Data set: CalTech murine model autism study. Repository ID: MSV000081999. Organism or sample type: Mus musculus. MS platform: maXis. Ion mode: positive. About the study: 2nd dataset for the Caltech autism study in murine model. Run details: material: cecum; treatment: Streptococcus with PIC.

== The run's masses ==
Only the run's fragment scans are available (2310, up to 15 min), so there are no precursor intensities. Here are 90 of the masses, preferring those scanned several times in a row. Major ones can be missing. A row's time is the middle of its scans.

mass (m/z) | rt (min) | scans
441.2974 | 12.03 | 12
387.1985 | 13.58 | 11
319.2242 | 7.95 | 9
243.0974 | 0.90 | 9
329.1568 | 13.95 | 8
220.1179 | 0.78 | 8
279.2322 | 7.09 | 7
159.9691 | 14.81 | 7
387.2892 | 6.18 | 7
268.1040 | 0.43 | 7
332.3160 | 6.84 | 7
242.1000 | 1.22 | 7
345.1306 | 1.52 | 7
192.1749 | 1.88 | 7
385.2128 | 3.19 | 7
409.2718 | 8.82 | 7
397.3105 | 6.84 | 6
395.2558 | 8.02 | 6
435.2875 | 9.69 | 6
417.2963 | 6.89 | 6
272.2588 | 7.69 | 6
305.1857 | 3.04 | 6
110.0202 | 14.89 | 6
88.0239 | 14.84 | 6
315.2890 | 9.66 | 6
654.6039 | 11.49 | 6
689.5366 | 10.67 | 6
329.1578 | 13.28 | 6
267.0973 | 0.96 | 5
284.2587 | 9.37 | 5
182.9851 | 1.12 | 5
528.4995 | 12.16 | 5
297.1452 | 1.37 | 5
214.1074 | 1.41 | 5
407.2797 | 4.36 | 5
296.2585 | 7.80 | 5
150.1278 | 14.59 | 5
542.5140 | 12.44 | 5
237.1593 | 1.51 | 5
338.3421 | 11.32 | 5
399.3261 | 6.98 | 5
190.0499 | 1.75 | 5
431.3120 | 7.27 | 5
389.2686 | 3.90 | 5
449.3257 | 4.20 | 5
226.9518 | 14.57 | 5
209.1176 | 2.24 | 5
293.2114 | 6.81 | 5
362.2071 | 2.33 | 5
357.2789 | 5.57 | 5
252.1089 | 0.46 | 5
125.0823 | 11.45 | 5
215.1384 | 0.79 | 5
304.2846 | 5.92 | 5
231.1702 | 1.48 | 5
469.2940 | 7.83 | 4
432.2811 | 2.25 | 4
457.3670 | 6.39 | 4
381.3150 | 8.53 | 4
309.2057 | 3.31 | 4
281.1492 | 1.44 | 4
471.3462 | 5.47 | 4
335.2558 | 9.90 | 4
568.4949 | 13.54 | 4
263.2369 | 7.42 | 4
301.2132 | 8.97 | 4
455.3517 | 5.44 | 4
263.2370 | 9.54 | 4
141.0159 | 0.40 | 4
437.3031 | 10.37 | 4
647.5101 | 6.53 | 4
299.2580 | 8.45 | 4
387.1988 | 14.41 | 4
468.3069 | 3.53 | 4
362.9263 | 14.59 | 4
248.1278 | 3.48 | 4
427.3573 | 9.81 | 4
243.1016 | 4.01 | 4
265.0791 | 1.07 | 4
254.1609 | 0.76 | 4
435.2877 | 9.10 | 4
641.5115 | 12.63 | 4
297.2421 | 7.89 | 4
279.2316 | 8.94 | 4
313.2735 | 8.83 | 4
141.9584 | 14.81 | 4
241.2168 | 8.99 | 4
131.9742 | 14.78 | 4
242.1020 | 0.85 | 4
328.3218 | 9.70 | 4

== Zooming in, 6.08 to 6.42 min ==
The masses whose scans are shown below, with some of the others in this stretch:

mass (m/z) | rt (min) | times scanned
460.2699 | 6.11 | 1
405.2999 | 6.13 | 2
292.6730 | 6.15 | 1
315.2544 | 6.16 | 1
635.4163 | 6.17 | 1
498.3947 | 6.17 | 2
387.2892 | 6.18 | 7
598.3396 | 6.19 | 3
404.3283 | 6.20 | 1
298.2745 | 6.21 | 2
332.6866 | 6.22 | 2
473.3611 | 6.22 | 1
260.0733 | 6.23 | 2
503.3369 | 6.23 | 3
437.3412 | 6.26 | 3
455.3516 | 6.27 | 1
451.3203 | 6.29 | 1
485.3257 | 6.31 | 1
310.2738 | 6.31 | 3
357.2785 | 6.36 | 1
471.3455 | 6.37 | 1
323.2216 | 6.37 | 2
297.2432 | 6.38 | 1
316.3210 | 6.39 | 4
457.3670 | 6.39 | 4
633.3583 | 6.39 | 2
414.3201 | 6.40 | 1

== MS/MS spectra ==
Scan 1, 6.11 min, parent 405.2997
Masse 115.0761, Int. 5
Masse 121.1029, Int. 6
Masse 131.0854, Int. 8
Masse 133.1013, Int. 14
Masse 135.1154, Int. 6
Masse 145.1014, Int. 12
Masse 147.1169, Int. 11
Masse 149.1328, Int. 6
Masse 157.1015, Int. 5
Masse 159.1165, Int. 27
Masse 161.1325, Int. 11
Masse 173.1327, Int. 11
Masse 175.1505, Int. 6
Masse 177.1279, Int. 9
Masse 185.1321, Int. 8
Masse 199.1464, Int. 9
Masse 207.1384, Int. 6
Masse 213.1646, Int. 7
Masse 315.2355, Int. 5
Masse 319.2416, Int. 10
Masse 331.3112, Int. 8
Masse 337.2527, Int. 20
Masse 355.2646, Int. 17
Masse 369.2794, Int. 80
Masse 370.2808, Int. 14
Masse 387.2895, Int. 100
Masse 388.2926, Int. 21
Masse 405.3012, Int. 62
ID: Likely formula C25H40O4 ([M+H]+, ion C25H41O4+). Class: Steroids and steroid derivatives.
Peaks: 405.3012 precursor; 387.2895 C25H39O3+ loss of H2O; 369.2794 C25H37O2+ loss of 2 H2O; 355.2646 C24H35O2+; 337.2527 C24H33O+; 319.2416 C24H31+; 213.1646 C16H21+; 207.1384 C13H19O2+; 185.1321 C14H17+; 177.1279 C12H17O+; 173.1327 C13H17+; 161.1325 C12H17+; 159.1165 C12H15+; 157.1015 C12H13+; 149.1328 C11H17+; 147.1169 C11H15+; 145.1014 C11H13+; 133.1013 C10H13+; 131.0854 C10H11+; 115.0761 C6H11O2+

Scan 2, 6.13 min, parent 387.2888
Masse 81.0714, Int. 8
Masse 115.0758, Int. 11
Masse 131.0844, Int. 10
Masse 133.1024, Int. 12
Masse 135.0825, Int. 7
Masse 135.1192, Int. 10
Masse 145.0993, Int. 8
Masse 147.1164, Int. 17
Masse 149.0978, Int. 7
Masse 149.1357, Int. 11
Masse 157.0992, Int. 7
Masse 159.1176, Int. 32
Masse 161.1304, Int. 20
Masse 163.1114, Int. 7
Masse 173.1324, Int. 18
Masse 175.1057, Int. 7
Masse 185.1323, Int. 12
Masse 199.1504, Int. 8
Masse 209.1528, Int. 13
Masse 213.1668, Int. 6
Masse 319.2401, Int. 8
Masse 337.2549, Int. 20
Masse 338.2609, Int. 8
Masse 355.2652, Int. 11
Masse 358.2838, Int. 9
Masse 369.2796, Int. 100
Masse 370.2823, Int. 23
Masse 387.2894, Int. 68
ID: Elutes with scan 1, and the two masses fit one molecule, C25H40O4, as [M+H]+ there and [M+H-H2O]+ here. So this ion is probably C25H39O3+.
Peaks: 387.2894 precursor; 369.2796 C25H37O2+ loss of H2O; 355.2652 C24H35O2+ loss of CH4O; 337.2549 C24H33O+; 319.2401 C24H31+; 209.1528 C13H21O2+; 185.1323 C14H17+; 173.1324 C13H17+; 163.1114 C11H15O+; 159.1176 C12H15+; 147.1164 C11H15+; 133.1024 C10H13+; 131.0844 C10H11+; 115.0758 C6H11O2+

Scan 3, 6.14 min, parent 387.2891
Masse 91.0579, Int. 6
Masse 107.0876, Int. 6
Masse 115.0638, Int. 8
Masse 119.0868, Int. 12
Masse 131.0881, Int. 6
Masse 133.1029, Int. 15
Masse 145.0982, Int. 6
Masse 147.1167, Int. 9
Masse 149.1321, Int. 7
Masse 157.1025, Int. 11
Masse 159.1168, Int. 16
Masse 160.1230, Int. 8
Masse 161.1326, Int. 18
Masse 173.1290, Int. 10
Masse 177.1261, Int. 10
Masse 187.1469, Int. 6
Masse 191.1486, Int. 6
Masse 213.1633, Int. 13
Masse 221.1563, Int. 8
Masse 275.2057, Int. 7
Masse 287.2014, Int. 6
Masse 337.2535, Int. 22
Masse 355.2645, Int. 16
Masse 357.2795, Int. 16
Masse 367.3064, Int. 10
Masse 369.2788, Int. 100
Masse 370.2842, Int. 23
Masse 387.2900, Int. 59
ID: Elutes with scan 1, and together they fit one molecule, C25H40O4, as [M+H]+ there and [M+H-H2O]+ here. The ion is then C25H39O3+.
Peaks: 387.2900 precursor; 369.2788 C25H37O2+ loss of H2O; 357.2795 C24H37O2+ loss of CH2O; 355.2645 C24H35O2+ loss of CH4O; 337.2535 C24H33O+; 287.2014 C19H27O2+; 213.1633 C16H21+; 187.1469 C14H19+; 177.1261 C12H17O+; 161.1326 C12H17+; 159.1168 C12H15+; 157.1025 C12H13+; 149.1321 C11H17+; 147.1167 C11H15+; 119.0868 C9H11+

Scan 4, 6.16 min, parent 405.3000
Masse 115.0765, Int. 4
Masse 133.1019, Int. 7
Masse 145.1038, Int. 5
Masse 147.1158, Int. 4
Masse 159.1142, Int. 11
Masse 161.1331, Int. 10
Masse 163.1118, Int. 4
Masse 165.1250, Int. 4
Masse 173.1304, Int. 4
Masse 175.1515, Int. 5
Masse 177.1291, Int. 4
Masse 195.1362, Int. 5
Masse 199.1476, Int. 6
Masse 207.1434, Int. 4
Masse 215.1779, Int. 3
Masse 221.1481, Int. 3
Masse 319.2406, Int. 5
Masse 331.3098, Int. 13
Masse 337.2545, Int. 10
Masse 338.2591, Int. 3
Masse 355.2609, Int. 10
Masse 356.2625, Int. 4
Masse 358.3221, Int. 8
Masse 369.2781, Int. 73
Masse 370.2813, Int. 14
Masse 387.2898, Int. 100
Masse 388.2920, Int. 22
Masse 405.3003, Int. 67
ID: Likely formula C25H40O4 ([M+H]+, ion C25H41O4+). Class: Steroids and steroid derivatives.
Peaks: 405.3003 precursor; 387.2898 C25H39O3+ loss of H2O; 369.2781 C25H37O2+ loss of 2 H2O; 355.2609 C24H35O2+; 337.2545 C24H33O+; 319.2406 C24H31+; 199.1476 C15H19+; 161.1331 C12H17+; 147.1158 C11H15+; 133.1019 C10H13+

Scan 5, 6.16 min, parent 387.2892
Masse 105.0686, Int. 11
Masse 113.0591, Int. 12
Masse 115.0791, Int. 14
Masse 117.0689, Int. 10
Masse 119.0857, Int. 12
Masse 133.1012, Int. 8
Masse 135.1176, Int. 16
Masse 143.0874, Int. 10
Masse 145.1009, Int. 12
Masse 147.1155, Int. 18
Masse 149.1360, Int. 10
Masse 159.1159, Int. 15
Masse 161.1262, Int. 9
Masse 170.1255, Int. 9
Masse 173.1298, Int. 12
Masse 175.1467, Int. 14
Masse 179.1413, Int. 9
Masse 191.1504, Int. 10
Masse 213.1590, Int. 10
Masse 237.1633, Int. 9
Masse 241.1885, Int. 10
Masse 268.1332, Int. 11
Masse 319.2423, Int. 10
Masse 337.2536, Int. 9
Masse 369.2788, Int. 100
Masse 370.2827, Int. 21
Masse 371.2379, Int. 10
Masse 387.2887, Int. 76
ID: Comes out with scan 1, and together they fit one molecule, C25H40O4, as [M+H]+ there and [M+H-H2O]+ here. That would make the ion C25H39O3+.
Peaks: 387.2887 precursor; 369.2788 C25H37O2+ loss of H2O; 337.2536 C24H33O+; 319.2423 C24H31+; 159.1159 C12H15+; 145.1009 C11H13+; 135.1176 C10H15+; 133.1012 C10H13+; 119.0857 C9H11+; 117.0689 C9H9+; 113.0591 C6H9O2+

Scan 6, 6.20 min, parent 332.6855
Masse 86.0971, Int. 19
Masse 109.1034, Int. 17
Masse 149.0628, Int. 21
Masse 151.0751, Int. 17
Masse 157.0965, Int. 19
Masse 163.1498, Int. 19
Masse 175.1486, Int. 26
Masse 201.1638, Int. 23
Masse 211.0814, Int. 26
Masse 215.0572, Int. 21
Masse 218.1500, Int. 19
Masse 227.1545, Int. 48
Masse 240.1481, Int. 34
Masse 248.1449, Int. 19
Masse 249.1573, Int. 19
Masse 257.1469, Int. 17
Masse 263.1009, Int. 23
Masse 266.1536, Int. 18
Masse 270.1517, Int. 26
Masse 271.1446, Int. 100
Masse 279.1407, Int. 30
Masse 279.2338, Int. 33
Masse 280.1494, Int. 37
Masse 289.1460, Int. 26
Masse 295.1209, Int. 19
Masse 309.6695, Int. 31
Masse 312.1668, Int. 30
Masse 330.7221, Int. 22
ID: Low-mass fragments fit 86.0971 C5H12N+.

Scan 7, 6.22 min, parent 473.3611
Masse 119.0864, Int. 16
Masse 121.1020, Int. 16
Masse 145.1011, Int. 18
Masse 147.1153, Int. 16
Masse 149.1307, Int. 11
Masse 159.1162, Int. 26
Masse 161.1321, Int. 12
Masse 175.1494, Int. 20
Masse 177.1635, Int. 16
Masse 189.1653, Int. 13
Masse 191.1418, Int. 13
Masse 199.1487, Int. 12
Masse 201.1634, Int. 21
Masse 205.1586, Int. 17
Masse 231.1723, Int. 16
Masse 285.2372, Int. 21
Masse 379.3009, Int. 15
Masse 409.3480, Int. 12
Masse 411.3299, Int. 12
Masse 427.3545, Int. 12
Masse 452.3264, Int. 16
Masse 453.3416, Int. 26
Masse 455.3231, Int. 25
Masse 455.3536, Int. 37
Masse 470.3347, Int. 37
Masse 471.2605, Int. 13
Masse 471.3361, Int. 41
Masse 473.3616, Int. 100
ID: Likely formula C30H48O4 ([M+H]+, ion C30H49O4+).
Peaks: 473.3616 precursor; 455.3536 C30H47O3+ loss of H2O; 427.3545 C29H47O2+ loss of CH2O2; 409.3480 C29H45O+ loss of CH2O2 + H2O; 379.3009 C27H39O+; 205.1586 C14H21O+; 201.1634 C15H21+; 199.1487 C15H19+; 191.1418 C13H19O+; 189.1653 C14H21+; 177.1635 C13H21+; 175.1494 C13H19+; 161.1321 C12H17+; 159.1162 C12H15+; 145.1011 C11H13+; 121.1020 C9H13+; 119.0864 C9H11+
Candidates for C30H48O4 [M+H]+, with the chance of each: 24-hydroxyursolic acid, CC1CCC2(C(=O)O)CCC3(C)C(=CCC4C5(C)CCC(O)C(C)(CO)C5CCC43C)C2C1C (0.07); Maslinic acid, CC1(C)CCC2(C(=O)O)CCC3(C)C(=CCC4C5(C)CC(O)C(O)C(C)(C)C5CCC43C)C2C1 (0.06); Corosolic acid, CC1CCC2(C(=O)O)CCC3(C)C(=CCC4C5(C)CC(O)C(O)C(C)(C)C5CCC43C)C2C1C (0.05); Hederagenin, CC1(C)CCC2(C(=O)O)CCC3(C)C(=CCC4C5(C)CCC(O)C(C)(CO)C5CCC43C)C2C1 (0.04); mesembryanthemoidigenic acid, CC1(CO)CCC2(C(=O)O)CCC3(C)C(=CCC4C5(C)CCC(O)C(C)(C)C5CCC43C)C2C1 (0.04); not listed (0.74)

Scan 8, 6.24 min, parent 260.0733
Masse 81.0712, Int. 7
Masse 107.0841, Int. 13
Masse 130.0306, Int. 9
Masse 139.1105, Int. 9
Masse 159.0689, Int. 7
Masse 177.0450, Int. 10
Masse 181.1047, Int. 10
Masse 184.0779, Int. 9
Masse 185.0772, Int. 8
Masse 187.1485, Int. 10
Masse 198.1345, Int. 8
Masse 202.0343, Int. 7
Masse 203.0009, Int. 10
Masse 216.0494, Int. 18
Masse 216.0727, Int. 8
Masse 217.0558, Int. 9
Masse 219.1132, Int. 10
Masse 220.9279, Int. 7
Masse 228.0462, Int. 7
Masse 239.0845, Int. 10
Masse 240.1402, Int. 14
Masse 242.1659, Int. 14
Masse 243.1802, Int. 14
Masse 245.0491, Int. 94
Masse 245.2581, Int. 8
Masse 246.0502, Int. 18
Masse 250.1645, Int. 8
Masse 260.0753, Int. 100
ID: Low-mass fragments fit 81.0712 C6H9+.

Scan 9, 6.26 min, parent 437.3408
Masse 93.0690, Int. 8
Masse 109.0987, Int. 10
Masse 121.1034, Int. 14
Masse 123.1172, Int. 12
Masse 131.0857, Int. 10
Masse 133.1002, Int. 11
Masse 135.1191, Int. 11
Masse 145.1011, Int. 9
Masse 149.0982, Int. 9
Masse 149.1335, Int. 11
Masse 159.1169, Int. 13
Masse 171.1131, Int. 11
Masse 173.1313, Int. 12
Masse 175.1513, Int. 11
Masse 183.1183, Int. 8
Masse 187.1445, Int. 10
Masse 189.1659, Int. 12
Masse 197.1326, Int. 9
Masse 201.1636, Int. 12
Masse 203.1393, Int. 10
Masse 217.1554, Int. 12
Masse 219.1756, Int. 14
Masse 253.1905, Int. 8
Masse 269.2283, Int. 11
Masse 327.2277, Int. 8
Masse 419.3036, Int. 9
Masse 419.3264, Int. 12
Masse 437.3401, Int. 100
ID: Composition C30H45O2+; not identified further.

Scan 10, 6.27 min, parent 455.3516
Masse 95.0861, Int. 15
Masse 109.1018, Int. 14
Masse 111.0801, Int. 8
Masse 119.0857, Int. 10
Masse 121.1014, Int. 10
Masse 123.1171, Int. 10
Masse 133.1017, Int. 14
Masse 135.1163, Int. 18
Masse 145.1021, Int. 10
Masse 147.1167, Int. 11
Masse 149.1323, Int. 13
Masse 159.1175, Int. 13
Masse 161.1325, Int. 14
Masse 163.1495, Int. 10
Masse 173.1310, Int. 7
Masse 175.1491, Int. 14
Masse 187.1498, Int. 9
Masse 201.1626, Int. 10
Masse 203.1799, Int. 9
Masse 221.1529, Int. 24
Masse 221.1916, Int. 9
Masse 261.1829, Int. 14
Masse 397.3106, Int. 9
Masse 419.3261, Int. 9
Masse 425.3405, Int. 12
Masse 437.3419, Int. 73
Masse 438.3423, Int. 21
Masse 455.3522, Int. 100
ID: Elutes with scan 7, and the two masses fit one molecule, C30H48O4, as [M+H]+ there and [M+H-H2O]+ here. The ion is then C30H47O3+.
Peaks: 455.3522 precursor; 437.3419 C30H45O2+ loss of H2O; 425.3405 C29H45O2+ loss of CH2O; 397.3106 C27H41O2+ loss of C3H6O; 221.1916 C15H25O+; 221.1529 C14H21O2+; 203.1799 C15H23+; 201.1626 C15H21+; 187.1498 C14H19+; 175.1491 C13H19+; 163.1495 C12H19+; 161.1325 C12H17+; 159.1175 C12H15+; 149.1323 C11H17+; 147.1167 C11H15+; 145.1021 C11H13+; 135.1163 C10H15+; 133.1017 C10H13+; 123.1171 C9H15+; 121.1014 C9H13+; 119.0857 C9H11+; 111.0801 C7H11O+; 109.1018 C8H13+; 95.0861 C7H11+

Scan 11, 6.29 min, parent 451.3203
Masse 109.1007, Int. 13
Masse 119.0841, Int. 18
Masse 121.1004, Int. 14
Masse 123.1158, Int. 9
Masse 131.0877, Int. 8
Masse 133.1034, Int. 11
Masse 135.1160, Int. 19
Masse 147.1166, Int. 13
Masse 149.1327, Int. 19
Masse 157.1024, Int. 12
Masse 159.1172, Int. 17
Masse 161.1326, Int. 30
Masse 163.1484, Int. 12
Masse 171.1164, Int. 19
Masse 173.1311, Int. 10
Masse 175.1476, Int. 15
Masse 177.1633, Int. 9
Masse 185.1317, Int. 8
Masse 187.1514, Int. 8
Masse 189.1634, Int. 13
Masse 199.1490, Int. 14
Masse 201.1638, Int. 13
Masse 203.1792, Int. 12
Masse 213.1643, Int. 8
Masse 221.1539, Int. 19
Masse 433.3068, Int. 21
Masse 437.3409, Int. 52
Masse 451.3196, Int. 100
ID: Composition C30H43O3+; not identified further.
Peaks: 451.3196 precursor; 433.3068 C30H41O2+ loss of H2O; 221.1539 C14H21O2+; 213.1643 C16H21+; 203.1792 C15H23+; 201.1638 C15H21+; 199.1490 C15H19+; 189.1634 C14H21+; 185.1317 C14H17+; 177.1633 C13H21+; 175.1476 C13H19+; 171.1164 C13H15+; 163.1484 C12H19+; 161.1326 C12H17+; 159.1172 C12H15+; 157.1024 C12H13+; 149.1327 C11H17+; 147.1166 C11H15+; 135.1160 C10H15+; 123.1158 C9H15+; 121.1004 C9H13+; 109.1007 C8H13+

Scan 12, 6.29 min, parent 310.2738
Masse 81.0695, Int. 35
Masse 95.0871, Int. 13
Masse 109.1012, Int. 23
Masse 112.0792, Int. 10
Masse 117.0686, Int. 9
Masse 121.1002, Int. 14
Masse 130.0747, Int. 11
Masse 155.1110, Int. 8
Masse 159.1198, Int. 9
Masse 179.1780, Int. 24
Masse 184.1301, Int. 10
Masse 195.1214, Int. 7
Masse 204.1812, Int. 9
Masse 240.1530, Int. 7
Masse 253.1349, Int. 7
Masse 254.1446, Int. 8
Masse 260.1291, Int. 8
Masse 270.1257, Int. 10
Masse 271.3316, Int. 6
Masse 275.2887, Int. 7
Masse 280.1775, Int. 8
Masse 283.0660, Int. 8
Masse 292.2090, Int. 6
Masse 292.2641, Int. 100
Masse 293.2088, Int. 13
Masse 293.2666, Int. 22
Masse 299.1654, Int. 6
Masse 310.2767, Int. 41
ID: Composition C19H36NO2+; not identified further.
Peaks: 310.2767 precursor; 292.2641 C19H34NO+ loss of H2O; 121.1002 C9H13+; 117.0686 C9H9+; 109.1012 C8H13+; 81.0695 C6H9+

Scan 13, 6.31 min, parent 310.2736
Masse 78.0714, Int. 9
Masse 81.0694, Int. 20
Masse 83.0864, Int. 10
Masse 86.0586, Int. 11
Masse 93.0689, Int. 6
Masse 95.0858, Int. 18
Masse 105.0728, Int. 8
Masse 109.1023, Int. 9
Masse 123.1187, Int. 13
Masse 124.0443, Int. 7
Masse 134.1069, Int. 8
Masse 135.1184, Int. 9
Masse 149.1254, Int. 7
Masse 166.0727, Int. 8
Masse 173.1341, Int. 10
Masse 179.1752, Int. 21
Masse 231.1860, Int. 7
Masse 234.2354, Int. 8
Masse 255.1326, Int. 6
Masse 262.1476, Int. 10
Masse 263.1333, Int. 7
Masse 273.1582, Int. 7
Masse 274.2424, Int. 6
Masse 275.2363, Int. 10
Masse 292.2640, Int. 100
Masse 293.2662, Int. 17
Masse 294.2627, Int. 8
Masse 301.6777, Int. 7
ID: Composition C19H36NO2+; not identified further.
Peaks: 292.2640 C19H34NO+ loss of H2O; 275.2363 C19H31O+ loss of H2O + NH3; 109.1023 C8H13+; 95.0858 C7H11+; 93.0689 C7H9+; 83.0864 C6H11+; 81.0694 C6H9+

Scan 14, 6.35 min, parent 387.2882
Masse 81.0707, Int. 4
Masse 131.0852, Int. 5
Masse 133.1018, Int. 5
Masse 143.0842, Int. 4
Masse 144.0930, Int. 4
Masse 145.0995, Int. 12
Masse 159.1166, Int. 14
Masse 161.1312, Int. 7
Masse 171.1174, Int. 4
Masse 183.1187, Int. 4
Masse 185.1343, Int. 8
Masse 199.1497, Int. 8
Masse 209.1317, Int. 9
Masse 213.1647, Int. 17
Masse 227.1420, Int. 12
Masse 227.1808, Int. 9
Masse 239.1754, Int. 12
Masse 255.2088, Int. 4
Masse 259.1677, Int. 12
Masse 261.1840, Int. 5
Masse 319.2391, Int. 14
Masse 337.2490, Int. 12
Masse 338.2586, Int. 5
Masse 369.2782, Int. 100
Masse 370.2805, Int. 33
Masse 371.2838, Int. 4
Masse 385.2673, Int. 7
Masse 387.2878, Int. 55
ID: This mass peaks at the same time as that of scan 1, and together they fit one molecule, C25H40O4, as [M+H]+ there and [M+H-H2O]+ here. From this scan alone: Likely Cholic Acid, Methyl Ester, COC(=O)CCC(C)C1CCC2C3C(O)CC4CC(O)CCC4(C)C3CC(O)C12C or a close isomer (C25H42O5, [M+H-2H2O]+). Class: Steroids and steroid derivatives.
Peaks: 387.2878 precursor; 369.2782 C25H37O2+ loss of H2O; 261.1840 C17H25O2+; 259.1677 C17H23O2+; 255.2088 C19H27+; 227.1808 C17H23+; 227.1420 C16H19O+; 213.1647 C16H21+; 209.1317 C16H17+; 199.1497 C15H19+; 159.1166 C12H15+; 133.1018 C10H13+; 131.0852 C10H11+; 81.0707 C6H9+
Candidates for C25H42O5 [M+H-2H2O]+, with the chance of each: Cholic Acid, Methyl Ester, COC(=O)CCC(C)C1CCC2C3C(O)CC4CC(O)CCC4(C)C3CC(O)C12C (0.24); not listed (0.76)

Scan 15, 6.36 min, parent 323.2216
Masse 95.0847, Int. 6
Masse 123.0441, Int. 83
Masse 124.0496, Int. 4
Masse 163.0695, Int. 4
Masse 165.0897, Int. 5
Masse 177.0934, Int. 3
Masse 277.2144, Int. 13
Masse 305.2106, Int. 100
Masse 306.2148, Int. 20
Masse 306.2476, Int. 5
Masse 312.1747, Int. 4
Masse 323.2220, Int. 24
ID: Likely formula C19H30O4 ([M+H]+, ion C19H31O4+).
Peaks: 323.2220 precursor; 305.2106 C19H29O3+ loss of H2O; 277.2144 C18H29O2+ loss of CH2O2; 165.0897 C10H13O2+; 123.0441 C7H7O2+; 95.0847 C7H11+
Candidates for C19H30O4 [M+H]+, with the chance of each: O=C(O)CCCCCCCCCCCCc1cc(O)cc(O)c1 (in silico) (0.17); not listed (0.83)

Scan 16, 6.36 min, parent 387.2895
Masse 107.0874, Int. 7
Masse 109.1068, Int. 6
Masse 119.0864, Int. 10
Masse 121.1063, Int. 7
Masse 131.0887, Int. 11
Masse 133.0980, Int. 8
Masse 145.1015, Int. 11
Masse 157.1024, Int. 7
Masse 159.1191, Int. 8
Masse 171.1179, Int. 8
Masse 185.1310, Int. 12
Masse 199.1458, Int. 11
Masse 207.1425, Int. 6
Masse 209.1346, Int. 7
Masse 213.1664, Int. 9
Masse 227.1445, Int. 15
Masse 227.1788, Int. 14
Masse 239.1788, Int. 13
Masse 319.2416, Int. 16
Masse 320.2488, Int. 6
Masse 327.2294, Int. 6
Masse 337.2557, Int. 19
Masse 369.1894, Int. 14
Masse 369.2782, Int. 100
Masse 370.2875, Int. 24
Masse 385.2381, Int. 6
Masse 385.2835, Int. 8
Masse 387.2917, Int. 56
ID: This mass peaks at the same time as that of scan 1, and together they fit one molecule, C25H40O4, as [M+H]+ there and [M+H-H2O]+ here. Going by this scan only: Likely Cholic Acid, Methyl Ester, COC(=O)CCC(C)C1CCC2C3C(O)CC4CC(O)CCC4(C)C3CC(O)C12C or a close isomer (C25H42O5, [M+H-2H2O]+). Class: Steroids and steroid derivatives.
Peaks: 387.2917 precursor; 369.2782 C25H37O2+ loss of H2O; 327.2294 C22H31O2+ loss of C3H8O; 319.2416 C24H31+; 239.1788 C18H23+; 227.1788 C17H23+; 227.1445 C16H19O+; 171.1179 C13H15+; 157.1024 C12H13+; 145.1015 C11H13+; 119.0864 C9H11+
Candidates for C25H42O5 [M+H-2H2O]+, with the chance of each: Cholic Acid, Methyl Ester, COC(=O)CCC(C)C1CCC2C3C(O)CC4CC(O)CCC4(C)C3CC(O)C12C (0.23); not listed (0.77)

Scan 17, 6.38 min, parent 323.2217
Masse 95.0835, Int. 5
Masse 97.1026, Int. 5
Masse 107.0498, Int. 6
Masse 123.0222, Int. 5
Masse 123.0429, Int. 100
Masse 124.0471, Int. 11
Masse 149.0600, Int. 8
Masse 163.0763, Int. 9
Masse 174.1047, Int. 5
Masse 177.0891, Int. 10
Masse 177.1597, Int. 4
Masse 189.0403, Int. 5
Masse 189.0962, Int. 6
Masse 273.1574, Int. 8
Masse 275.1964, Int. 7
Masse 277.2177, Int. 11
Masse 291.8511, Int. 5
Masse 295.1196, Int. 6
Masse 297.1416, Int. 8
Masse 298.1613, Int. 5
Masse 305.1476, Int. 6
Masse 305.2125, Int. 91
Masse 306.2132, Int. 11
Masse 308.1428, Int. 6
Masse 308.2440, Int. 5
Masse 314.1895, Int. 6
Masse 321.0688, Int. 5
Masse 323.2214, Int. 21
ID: Likely formula C19H30O4 ([M+H]+, ion C19H31O4+).
Peaks: 323.2214 precursor; 305.2125 C19H29O3+ loss of H2O; 277.2177 C18H29O2+ loss of CH2O2; 163.0763 C10H11O2+; 149.0600 C9H9O2+; 123.0429 C7H7O2+; 107.0498 C7H7O+
Candidates for C19H30O4 [M+H]+, with the chance of each: 1-(3,5-dihydroxyphenyl)-12-hydroxytridecan-2-one, CC(O)CCCCCCCCCC(=O)Cc1cc(O)cc(O)c1 (0.10); 13-(3,5-dihydroxyphenyl)-12-hydroxytridecan-6-one, CCCCCC(=O)CCCCCC(O)Cc1cc(O)cc(O)c1 (0.03); not listed (0.87)

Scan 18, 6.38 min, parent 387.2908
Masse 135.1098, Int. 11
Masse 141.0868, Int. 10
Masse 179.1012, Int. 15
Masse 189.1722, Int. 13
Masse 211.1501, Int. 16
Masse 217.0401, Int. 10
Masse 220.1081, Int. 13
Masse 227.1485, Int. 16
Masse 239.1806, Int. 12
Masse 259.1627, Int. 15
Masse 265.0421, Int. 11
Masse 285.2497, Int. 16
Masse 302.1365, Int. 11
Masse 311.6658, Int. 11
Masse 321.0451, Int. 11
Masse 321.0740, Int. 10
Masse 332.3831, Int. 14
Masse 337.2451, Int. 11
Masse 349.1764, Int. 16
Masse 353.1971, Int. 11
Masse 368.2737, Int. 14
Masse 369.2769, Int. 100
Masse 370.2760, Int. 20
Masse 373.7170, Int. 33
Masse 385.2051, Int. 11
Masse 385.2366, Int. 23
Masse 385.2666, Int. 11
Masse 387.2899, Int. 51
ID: This mass peaks at the same time as that of scan 1, and the two masses fit one molecule, C25H40O4, as [M+H]+ there and [M+H-H2O]+ here. So this ion is probably C25H39O3+.

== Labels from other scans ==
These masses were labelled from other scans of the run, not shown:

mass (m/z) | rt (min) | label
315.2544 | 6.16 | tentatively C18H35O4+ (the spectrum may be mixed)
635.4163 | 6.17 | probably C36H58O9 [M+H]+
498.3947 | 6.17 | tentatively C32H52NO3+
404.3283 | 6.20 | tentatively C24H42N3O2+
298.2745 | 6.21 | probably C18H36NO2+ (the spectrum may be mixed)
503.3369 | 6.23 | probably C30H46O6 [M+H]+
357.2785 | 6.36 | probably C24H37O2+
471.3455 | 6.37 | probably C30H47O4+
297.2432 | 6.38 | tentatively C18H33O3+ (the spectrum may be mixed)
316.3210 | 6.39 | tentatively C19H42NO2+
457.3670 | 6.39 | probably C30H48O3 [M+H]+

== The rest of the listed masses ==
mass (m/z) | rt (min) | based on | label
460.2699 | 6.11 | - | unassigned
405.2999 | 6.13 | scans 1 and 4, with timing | probably [M+H-H2O]+ of the molecule that gives 387.2892 (likely Cholic Acid, Methyl Ester or an isomer)
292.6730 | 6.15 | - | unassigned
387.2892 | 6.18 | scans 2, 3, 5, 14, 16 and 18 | likely Cholic Acid, Methyl Ester or an isomer, C25H42O5 [M+H-2H2O]+
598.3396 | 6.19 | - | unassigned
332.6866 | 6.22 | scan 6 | unassigned
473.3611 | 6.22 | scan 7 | probably C30H48O4 [M+H]+
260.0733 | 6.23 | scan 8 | unassigned
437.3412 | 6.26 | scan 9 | probably C30H45O2+
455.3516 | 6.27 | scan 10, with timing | probably [M+H-H2O]+ of the molecule that gives 473.3611 (C30H48O4)
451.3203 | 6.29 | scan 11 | C30H43O3+
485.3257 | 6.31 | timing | probably [M+H-H2O]+ of the molecule that gives 503.3369 (C30H46O6)
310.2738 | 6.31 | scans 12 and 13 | C19H36NO2+
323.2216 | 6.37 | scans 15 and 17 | probably C19H30O4 [M+H]+
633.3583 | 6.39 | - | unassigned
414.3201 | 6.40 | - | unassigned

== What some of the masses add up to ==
- At 6.18 min, 2 masses probably come from one molecule, likely Cholic Acid, Methyl Ester or an isomer (C25H42O5): 387.2892 [M+H-2H2O]+ and 405.2999 [M+H-H2O]+.
- At 6.22 min, 2 masses probably come from one molecule, C30H48O4: 473.3611 [M+H]+ and 455.3516 [M+H-H2O]+.
- At 6.23 min, 2 masses probably come from one molecule, C30H46O6: 503.3369 [M+H]+ and 485.3257 [M+H-H2O]+.